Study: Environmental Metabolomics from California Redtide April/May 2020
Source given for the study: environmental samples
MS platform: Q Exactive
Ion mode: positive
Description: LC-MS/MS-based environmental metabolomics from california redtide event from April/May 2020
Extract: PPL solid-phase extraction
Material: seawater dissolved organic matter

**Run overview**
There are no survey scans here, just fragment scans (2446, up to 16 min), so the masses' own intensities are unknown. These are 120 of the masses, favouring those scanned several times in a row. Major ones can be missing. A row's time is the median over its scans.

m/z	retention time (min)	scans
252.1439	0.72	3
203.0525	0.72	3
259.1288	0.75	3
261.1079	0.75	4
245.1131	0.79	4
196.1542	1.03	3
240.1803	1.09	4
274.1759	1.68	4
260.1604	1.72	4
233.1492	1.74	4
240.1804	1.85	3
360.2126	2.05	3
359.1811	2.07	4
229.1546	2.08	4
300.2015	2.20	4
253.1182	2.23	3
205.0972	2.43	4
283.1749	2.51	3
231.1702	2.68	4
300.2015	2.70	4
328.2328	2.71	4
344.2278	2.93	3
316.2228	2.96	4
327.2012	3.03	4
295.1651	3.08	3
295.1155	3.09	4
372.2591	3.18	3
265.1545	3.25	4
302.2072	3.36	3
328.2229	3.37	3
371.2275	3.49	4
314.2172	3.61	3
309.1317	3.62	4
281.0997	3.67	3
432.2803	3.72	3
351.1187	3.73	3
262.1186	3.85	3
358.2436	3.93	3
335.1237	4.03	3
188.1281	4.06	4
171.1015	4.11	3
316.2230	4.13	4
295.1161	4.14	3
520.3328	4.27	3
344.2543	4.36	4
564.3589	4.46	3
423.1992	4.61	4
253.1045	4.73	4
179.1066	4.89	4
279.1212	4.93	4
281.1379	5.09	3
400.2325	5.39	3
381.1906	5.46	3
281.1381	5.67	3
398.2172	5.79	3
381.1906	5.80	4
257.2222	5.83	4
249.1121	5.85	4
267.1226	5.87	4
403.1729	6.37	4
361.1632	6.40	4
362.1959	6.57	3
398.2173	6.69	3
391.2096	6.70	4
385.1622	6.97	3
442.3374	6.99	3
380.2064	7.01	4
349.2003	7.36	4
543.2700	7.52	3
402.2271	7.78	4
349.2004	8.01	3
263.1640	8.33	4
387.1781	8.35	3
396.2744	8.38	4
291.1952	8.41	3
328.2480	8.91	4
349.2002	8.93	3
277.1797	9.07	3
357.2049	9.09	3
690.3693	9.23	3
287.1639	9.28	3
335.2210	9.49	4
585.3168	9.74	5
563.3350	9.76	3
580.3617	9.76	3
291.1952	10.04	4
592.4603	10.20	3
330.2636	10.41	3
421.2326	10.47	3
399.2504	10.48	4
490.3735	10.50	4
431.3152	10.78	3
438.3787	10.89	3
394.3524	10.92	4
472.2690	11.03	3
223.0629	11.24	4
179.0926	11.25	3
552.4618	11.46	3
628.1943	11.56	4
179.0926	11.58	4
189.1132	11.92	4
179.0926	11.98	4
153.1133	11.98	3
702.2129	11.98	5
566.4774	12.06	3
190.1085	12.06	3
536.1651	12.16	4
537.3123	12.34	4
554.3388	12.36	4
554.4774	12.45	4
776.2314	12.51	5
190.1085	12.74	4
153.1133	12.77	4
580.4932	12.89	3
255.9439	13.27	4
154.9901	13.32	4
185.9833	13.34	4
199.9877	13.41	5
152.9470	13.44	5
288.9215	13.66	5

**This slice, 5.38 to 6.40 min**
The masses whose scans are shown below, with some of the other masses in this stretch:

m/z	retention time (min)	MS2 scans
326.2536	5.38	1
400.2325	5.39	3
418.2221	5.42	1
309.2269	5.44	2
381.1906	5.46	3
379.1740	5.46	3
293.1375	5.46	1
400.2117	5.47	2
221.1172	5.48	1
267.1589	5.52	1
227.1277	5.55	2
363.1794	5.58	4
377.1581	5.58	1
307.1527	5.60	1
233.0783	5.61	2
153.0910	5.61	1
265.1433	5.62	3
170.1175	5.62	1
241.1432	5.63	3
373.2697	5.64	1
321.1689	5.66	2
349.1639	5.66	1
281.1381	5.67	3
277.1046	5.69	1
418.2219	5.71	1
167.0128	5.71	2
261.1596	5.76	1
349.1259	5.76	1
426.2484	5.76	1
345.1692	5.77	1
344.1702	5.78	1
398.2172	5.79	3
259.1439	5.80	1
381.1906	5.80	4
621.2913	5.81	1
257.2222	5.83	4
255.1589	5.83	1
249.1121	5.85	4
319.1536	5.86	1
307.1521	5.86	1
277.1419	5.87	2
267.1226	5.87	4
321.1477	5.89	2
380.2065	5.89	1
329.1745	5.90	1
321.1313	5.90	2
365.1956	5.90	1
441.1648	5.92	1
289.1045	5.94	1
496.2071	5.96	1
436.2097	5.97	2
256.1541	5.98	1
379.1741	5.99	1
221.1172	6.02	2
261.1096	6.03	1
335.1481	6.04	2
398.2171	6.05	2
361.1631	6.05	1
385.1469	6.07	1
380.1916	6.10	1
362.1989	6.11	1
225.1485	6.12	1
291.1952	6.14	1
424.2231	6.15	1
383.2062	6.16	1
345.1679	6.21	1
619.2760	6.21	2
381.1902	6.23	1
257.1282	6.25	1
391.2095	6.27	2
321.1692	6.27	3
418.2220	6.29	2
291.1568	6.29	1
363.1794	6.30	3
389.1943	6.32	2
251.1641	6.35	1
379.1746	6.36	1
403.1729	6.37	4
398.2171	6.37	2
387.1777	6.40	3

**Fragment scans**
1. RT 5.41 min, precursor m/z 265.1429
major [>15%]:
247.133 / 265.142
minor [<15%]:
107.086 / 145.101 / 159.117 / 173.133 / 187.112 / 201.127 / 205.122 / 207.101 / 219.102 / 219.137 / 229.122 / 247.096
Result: Neutral losses: H2O to 247.133, 2 H2O to 229.122, CH2O2 to 219.137, C2H4O2 to 205.122. Fragments with one fitting formula: 173.133 C13H17+, 159.117 C12H15+, 107.086 C8H11+. Formula: undetermined. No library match.

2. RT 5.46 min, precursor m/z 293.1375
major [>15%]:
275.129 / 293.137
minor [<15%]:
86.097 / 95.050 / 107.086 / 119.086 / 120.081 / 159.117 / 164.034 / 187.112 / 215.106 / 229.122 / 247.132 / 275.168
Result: Neutral losses: H2O to 275.129, CH2O2 to 247.132, CH2O2 + H2O to 229.122. Fragments with one fitting formula: 120.081 C8H10N+, 119.086 C9H11+, 107.086 C8H11+, 95.050 C6H7O+, 86.097 C5H12N+. Commonly read as 120.081 (phenylalanine immonium), 86.097 (leucine or isoleucine immonium), though other structures fit. Formula: undetermined. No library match.

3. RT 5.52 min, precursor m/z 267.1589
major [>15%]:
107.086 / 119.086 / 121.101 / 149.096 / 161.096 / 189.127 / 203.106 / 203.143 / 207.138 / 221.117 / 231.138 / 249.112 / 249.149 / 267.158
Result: Neutral losses: H2O to 249.149, 2 H2O to 231.138, C2H6O to 221.117, C2H4O2 to 207.138. Fragments: 249.149 C15H21O3+, 231.138 C15H19O2+, 221.117 C13H17O3+, 119.086 C9H11+. Likely formula C15H22O4 ([M+H]+, ion C15H23O4+).
Ranked candidates for C15H22O4 [M+H]+: CC1=COC2OC3(C)CCC4C(C)CCC1C24OO3 (0.10) | Deoxyartemisinin, CC1CCC2C(C)C(=O)OC3OC4(C)CCC1C32O4 (0.03) | none of these (0.87)

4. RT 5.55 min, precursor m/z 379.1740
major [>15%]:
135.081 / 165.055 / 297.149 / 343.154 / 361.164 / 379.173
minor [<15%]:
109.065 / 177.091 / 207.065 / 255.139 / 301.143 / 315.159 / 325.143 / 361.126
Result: Neutral losses: H2O to 361.164, 2 H2O to 343.154, 3 H2O to 325.143, CH2O2 + H2O to 315.159. Fragments with one fitting formula: 109.065 C7H9O+. Tentative formulas, best first: C20H27O7+ 0.71. Top candidate: [M+H]+ of C20H26O7. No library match. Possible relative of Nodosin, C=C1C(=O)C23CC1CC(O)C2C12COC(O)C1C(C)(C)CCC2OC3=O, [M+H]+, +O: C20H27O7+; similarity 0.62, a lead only.

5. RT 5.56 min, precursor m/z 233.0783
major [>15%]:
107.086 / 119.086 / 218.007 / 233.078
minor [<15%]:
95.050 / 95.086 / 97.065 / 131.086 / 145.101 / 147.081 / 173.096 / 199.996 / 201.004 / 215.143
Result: Likely formula C11H14O4 ([M+Na]+, ion C11H14NaO4+). A better scan would help confirm this.

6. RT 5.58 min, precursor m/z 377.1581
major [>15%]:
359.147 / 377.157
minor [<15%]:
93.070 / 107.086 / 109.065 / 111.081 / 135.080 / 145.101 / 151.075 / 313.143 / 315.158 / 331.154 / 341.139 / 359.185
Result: Neutral losses: CH2O2 to 331.154, CH2O2 + H2O to 313.143. Fragments with one fitting formula: 111.081 C7H11O+, 109.065 C7H9O+, 107.086 C8H11+, 93.070 C7H9+. Formula: undetermined. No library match.

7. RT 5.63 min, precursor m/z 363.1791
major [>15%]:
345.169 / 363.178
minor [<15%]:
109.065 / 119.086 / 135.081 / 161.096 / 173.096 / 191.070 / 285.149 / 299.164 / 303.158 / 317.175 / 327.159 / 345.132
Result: Neutral losses: H2O to 345.169, 2 H2O to 327.159, C2H4O2 to 303.158, CH2O2 + H2O to 299.164. Fragments with one fitting formula: 173.096 C12H13O+, 161.096 C11H13O+, 119.086 C9H11+, 109.065 C7H9O+. Formula: undetermined. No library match.

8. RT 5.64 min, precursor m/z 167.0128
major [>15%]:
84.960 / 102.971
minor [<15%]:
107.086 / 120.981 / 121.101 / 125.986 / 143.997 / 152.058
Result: Likely inorganic or metal-containing ion.

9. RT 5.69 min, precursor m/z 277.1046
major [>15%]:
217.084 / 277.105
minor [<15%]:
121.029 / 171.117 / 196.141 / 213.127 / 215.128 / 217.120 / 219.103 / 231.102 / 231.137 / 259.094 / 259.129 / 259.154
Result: Neutral losses: H2O to 259.094, C2H4O2 to 217.084. Best ion formula, uncertain: C13H18NaO5+.

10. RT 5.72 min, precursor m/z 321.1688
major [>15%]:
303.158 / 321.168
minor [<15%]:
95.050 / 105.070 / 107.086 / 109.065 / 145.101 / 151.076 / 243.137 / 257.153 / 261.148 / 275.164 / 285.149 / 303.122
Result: Neutral losses: H2O to 303.158, 2 H2O to 285.149, C2H4O2 to 261.148, CH2O2 + H2O to 257.153. Fragments with one fitting formula: 151.076 C9H11O2+, 109.065 C7H9O+, 107.086 C8H11+, 105.070 C8H9+, 95.050 C6H7O+. Formula: undetermined. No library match.

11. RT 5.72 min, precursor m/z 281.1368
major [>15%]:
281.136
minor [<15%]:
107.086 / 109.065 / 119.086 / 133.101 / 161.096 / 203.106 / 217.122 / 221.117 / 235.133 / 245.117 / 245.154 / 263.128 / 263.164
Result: Neutral losses: H2O to 263.128, 2 H2O to 245.117, CH2O2 to 235.133, CH2O2 + H2O to 217.122. Best ion formula, uncertain: C13H22NaO5+. Another ion of the same compound would help confirm this.

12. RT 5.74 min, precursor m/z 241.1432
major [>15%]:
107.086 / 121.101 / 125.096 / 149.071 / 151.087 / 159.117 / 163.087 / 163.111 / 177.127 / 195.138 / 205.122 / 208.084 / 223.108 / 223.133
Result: Neutral losses: H2O to 223.133, 2 H2O to 205.122, CH2O2 to 195.138, CH2O2 + H2O to 177.127. Assigned product ions: 223.133 C13H19O3+, 205.122 C13H17O2+, 177.127 C12H17O+. Likely formula C13H20O4 ([M+H]+, ion C13H21O4+).

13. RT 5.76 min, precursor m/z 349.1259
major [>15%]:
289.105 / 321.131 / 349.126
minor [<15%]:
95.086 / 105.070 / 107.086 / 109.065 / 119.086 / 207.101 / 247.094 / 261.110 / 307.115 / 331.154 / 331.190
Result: Neutral losses: CO to 321.131, C2H2O to 307.115, C2H4O2 to 289.105. Likely formula C16H22O7 ([M+Na]+, ion C16H22NaO7+).
Ranked candidates for C16H22O7 [M+Na]+: (3,5-diacetyloxy-7-hydroxy-1-adamantyl) acetate, CC(=O)OC12CC3(O)CC(OC(C)=O)(C1)CC(OC(C)=O)(C3)C2 (0.06) | CC=CC1OC2CC(C)OC(=O)C2C(OC(C)=O)C1OC(C)=O (0.04) | CC(=O)OCC1OC2C(OC(C)=O)OC3CC14CCCCC24O3 (0.04) | none of these (0.86)

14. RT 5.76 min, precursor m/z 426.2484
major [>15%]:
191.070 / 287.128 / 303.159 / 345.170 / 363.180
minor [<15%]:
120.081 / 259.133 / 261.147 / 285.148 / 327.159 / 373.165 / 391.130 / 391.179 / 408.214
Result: Best ion formula, uncertain: C22H36NO7+. This spectrum alone may not be enough to confirm it.

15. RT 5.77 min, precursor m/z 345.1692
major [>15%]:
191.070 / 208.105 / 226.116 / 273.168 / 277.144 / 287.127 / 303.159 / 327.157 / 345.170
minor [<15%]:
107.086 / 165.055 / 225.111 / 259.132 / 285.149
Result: Neutral losses: C2H2O to 303.159, C2H4O2 to 285.149. The ion is C20H25O5+.

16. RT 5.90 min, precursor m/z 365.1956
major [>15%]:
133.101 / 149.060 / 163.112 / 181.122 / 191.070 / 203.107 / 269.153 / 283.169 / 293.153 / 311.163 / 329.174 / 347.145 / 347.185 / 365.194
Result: Neutral losses: H2O to 347.185, 2 H2O to 329.174. Fragments with one fitting formula: 163.112 C11H15O+. Formula: undetermined. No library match.

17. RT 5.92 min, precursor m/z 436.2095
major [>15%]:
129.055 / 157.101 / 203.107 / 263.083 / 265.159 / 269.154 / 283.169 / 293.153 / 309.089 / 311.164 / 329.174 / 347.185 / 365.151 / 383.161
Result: Probably not a sample metabolite as such: calcium adduct ion, CaC17H36N2O8+.

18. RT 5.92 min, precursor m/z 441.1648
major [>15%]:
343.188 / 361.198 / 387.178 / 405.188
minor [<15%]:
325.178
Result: Neutral losses: HCl to 405.188. Fragments: 405.188 C20H30NaO7+, 361.198 C19H30NaO5+, 343.188 C19H28NaO4+. Likely formula C20H31ClO7 ([M+Na]+, ion C20H31ClNaO7+).

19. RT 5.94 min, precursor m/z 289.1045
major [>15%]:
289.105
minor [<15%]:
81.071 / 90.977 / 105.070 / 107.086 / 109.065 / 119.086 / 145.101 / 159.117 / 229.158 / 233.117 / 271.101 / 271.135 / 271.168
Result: Fragment formulas: 119.086 C9H11+, 109.065 C7H9O+, 105.070 C8H9+. Likely formula C14H18O5 ([M+Na]+, ion C14H18NaO5+).

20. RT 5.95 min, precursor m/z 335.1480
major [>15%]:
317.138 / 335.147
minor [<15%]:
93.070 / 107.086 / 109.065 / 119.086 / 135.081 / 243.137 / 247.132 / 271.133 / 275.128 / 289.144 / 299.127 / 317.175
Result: Neutral losses: H2O to 317.138, CH2O2 to 289.144, C2H4O2 to 275.128, CH2O2 + H2O to 271.133. Fragments with one fitting formula: 119.086 C9H11+, 109.065 C7H9O+, 107.086 C8H11+, 93.070 C7H9+. Formula: undetermined. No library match.

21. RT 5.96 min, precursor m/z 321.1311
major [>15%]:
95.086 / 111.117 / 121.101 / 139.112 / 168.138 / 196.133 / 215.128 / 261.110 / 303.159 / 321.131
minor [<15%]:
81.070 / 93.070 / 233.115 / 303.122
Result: Neutral losses: H2O to 303.122, C2H4O2 to 261.110. Likely formula C15H22O6 ([M+Na]+, ion C15H22NaO6+). A better scan would help confirm this.

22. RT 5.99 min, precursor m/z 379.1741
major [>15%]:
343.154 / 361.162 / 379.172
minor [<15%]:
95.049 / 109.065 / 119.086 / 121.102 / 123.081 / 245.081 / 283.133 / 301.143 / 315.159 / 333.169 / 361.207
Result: Neutral losses: 2 H2O to 343.154, CH2O2 to 333.169, CH2O2 + H2O to 315.159. Fragments with one fitting formula: 119.086 C9H11+, 109.065 C7H9O+, 95.049 C6H7O+. Formula: undetermined. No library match.

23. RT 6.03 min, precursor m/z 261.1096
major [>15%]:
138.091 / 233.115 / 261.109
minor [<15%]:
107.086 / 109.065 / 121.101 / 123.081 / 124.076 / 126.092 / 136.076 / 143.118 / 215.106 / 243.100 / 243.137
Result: Neutral losses: H2O to 243.100, CO to 233.115. Fragments with one fitting formula: 138.091 C8H12NO+, 136.076 C8H10NO+, 126.092 C7H12NO+, 124.076 C7H10NO+, 107.086 C8H11+. Commonly read as 136.076 (tyrosine immonium), though other structures fit. Tentative formulas, best first: C11H13N6O2+ 0.74. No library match.

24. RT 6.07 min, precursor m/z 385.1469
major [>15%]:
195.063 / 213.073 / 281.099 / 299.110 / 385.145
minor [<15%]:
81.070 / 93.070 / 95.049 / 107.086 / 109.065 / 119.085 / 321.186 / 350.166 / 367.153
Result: Fragments with one fitting formula: 109.065 C7H9O+, 107.086 C8H11+, 95.049 C6H7O+, 93.070 C7H9+, 81.070 C6H9+. Tentative formulas, best first: C22H25O4S+ 0.20. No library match.

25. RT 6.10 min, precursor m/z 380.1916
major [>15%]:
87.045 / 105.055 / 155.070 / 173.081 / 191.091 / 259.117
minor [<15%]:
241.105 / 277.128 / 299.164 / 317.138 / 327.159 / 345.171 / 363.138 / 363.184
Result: Tentatively CC(O)CC(=O)OC(C)CC(=O)OC(C)CC(=O)OC(C)CC(=O)O (C16H26O9, [M+NH4]+).
Ranked candidates for C16H26O9 [M+NH4]+: CC(O)CC(=O)OC(C)CC(=O)OC(C)CC(=O)OC(C)CC(=O)O (0.70) | none of these (0.30)

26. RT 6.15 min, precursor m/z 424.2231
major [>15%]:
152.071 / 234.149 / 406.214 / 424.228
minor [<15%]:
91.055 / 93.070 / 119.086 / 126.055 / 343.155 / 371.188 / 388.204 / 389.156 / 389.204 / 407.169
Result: Neutral losses: H2O to 406.214. Best ion formula, uncertain: C23H35ClNO4+. A better scan would help confirm this.

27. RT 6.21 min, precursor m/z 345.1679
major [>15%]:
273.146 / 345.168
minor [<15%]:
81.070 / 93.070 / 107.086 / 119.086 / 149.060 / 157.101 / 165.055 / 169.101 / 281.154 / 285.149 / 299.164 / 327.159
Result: Neutral losses: H2O to 327.159, CH2O2 + H2O to 281.154. Assigned ions: 273.146 C15H22NaO3+, 165.055 C9H9O3+, 157.101 C12H13+, 81.070 C6H9+. Best ion formula, uncertain: C18H26NaO5+.

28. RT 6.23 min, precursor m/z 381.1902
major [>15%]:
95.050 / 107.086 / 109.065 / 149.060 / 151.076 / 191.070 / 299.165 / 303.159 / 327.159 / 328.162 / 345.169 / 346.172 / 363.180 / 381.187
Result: Neutral losses: H2O to 363.180, 2 H2O to 345.169, 3 H2O to 327.159. Fragments with one fitting formula: 151.076 C9H11O2+, 109.065 C7H9O+, 107.086 C8H11+, 95.050 C6H7O+. Formula: undetermined. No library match.

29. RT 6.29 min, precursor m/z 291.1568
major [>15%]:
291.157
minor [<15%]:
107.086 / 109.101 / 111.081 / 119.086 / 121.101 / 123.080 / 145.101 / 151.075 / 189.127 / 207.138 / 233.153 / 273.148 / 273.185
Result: Fragments with one fitting formula: 119.086 C9H11+, 111.081 C7H11O+, 109.101 C8H13+, 107.086 C8H11+. Formula: undetermined. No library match.

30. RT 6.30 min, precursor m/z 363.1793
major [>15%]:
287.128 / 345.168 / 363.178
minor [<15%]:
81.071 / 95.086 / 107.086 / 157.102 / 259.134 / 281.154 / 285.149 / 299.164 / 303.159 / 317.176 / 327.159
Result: Neutral losses: 2 H2O to 327.159, C2H4O2 to 303.159, CH2O2 + H2O to 299.164. Fragments with one fitting formula: 157.102 C12H13+, 107.086 C8H11+, 95.086 C7H11+. Formula: undetermined. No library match.

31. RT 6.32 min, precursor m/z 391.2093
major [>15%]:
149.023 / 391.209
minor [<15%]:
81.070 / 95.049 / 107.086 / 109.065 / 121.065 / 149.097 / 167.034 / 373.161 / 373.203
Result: Best ion formula, uncertain: C20H32NaO6+. Another ion of the same compound would help confirm this.

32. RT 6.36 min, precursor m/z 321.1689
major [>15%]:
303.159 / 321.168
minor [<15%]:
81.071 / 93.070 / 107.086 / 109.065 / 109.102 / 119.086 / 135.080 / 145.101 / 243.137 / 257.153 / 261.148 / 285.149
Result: Neutral losses: H2O to 303.159, 2 H2O to 285.149, C2H4O2 to 261.148, CH2O2 + H2O to 257.153. Fragments with one fitting formula: 119.086 C9H11+, 109.102 C8H13+, 109.065 C7H9O+, 107.086 C8H11+, 93.070 C7H9+. Formula: undetermined. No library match.

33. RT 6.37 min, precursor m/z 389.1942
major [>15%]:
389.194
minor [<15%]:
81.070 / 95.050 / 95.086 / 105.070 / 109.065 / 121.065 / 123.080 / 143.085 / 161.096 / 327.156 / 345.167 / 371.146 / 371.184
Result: Neutral losses: H2O to 371.184. Best ion formula, uncertain: C22H29O6+. A better scan would help confirm this.

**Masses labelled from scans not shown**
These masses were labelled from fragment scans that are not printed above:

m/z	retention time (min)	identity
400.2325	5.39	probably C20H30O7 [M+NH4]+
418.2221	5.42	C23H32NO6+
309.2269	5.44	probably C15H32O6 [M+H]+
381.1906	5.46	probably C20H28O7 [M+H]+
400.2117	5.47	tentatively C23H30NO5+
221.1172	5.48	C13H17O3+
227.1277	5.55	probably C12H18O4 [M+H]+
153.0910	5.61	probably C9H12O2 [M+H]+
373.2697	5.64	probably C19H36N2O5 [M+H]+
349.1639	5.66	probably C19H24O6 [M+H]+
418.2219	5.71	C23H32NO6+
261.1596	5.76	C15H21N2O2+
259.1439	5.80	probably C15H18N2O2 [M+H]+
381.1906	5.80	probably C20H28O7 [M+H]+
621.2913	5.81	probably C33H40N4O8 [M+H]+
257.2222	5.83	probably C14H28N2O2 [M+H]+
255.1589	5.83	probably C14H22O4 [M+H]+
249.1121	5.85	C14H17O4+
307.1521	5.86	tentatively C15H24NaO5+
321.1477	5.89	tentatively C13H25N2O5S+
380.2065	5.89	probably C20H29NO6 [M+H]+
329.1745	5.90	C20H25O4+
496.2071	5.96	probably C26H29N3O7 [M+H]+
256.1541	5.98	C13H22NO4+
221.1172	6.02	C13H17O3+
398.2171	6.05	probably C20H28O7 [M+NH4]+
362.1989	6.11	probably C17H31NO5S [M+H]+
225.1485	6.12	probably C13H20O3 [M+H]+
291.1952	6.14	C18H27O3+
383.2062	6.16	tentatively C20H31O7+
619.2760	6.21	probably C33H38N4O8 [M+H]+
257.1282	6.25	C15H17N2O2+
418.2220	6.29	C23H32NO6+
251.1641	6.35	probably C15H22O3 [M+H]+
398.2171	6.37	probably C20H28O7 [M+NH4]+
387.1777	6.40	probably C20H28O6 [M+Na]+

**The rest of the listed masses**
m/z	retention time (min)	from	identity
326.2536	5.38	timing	probably [M+NH4]+ of the molecule that gives 309.2269 (C15H32O6)
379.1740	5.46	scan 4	unassigned
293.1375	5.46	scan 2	unassigned
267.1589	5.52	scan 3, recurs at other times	probably C15H22O4 [M+H]+ (perhaps background, or a peak's tail)
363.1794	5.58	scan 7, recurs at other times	unassigned (perhaps background, or a peak's tail)
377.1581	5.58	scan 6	unassigned
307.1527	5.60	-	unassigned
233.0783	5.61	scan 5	probably C11H14O4 [M+Na]+
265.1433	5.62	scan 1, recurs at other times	unassigned (perhaps background, or a peak's tail)
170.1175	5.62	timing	probably [M+NH4]+ of the molecule that gives 153.0910 (C9H12O2)
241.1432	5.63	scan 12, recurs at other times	probably C13H20O4 [M+H]+ (perhaps background, or a peak's tail)
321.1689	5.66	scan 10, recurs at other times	unassigned (perhaps background, or a peak's tail)
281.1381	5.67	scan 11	tentatively C13H22NaO5+
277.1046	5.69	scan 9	tentatively C13H18NaO5+
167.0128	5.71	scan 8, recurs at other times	probably an inorganic or metal-containing ion (perhaps background, or a peak's tail)
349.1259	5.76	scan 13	probably C16H22O7 [M+Na]+
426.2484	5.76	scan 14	tentatively C22H36NO7+
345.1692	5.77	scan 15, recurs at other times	C20H25O5+ (perhaps background, or a peak's tail)
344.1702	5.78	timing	probably [M+NH4]+ of the molecule that gives 349.1259 (C16H22O7)
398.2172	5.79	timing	probably [M+NH4]+ of the molecule that gives 381.1906 (C20H28O7)
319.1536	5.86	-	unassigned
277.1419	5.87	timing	probably [M+Na]+ of the molecule that gives 255.1589 (C14H22O4)
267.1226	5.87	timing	probably [M+H]+ of the molecule that gives 289.1045 (C14H18O5)
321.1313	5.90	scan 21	probably C15H22O6 [M+Na]+
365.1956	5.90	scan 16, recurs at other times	unassigned (perhaps background, or a peak's tail)
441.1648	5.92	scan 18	probably C20H31ClO7 [M+Na]+
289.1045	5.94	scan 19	probably C14H18O5 [M+Na]+
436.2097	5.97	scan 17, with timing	probably [M+NH4]+ of the molecule that gives 441.1648 (C20H31ClO7)
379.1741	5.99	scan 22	unassigned
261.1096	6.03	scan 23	unassigned
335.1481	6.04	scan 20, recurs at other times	unassigned (perhaps background, or a peak's tail)
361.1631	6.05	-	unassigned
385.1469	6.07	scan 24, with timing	probably [M+Na]+ of the molecule that gives 380.1916 (C16H26O9)
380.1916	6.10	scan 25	tentatively CC(O)CC(=O)OC(C)CC(=O)OC(C)CC(=O)OC(C)CC(=O)O, C16H26O9 [M+NH4]+
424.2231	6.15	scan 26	tentatively C23H35ClNO4+
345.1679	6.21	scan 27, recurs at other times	tentatively C18H26NaO5+ (perhaps background, or a peak's tail)
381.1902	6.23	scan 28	unassigned
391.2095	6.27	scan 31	tentatively C20H32NaO6+
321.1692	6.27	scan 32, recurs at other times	unassigned (perhaps background, or a peak's tail)
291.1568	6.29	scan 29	unassigned
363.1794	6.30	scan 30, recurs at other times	unassigned (perhaps background, or a peak's tail)
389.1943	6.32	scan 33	tentatively C22H29O6+
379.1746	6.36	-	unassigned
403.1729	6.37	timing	probably [M+Na]+ of the molecule that gives 398.2171 (C20H28O7)

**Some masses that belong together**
- At 5.44 min, 2 masses probably come from one molecule, C15H32O6: 309.2269 [M+H]+ and 326.2536 [M+NH4]+.
- At 5.61 min, 2 masses probably come from one molecule, C9H12O2: 153.0910 [M+H]+ and 170.1175 [M+NH4]+.
- At 5.76 min, 2 masses probably come from one molecule, C16H22O7: 349.1259 [M+Na]+ and 344.1702 [M+NH4]+.
- At 5.80 min, 2 masses probably come from one molecule, C20H28O7: 381.1906 [M+H]+ and 398.2172 [M+NH4]+.
- At 5.83 min, 2 masses probably come from one molecule, C14H22O4: 255.1589 [M+H]+ and 277.1419 [M+Na]+.
- At 5.92 min, 2 masses probably come from one molecule, C20H31ClO7: 441.1648 [M+Na]+ and 436.2097 [M+NH4]+.
- At 5.94 min, 2 masses probably come from one molecule, C14H18O5: 289.1045 [M+Na]+ and 267.1226 [M+H]+.
- At 6.10 min, 2 masses probably come from one molecule, tentatively CC(O)CC(=O)OC(C)CC(=O)OC(C)CC(=O)OC(C)CC(=O)O (C16H26O9): 380.1916 [M+NH4]+ and 385.1469 [M+Na]+.
- At 6.37 min, 2 masses probably come from one molecule, C20H28O7: 398.2171 [M+NH4]+ and 403.1729 [M+Na]+.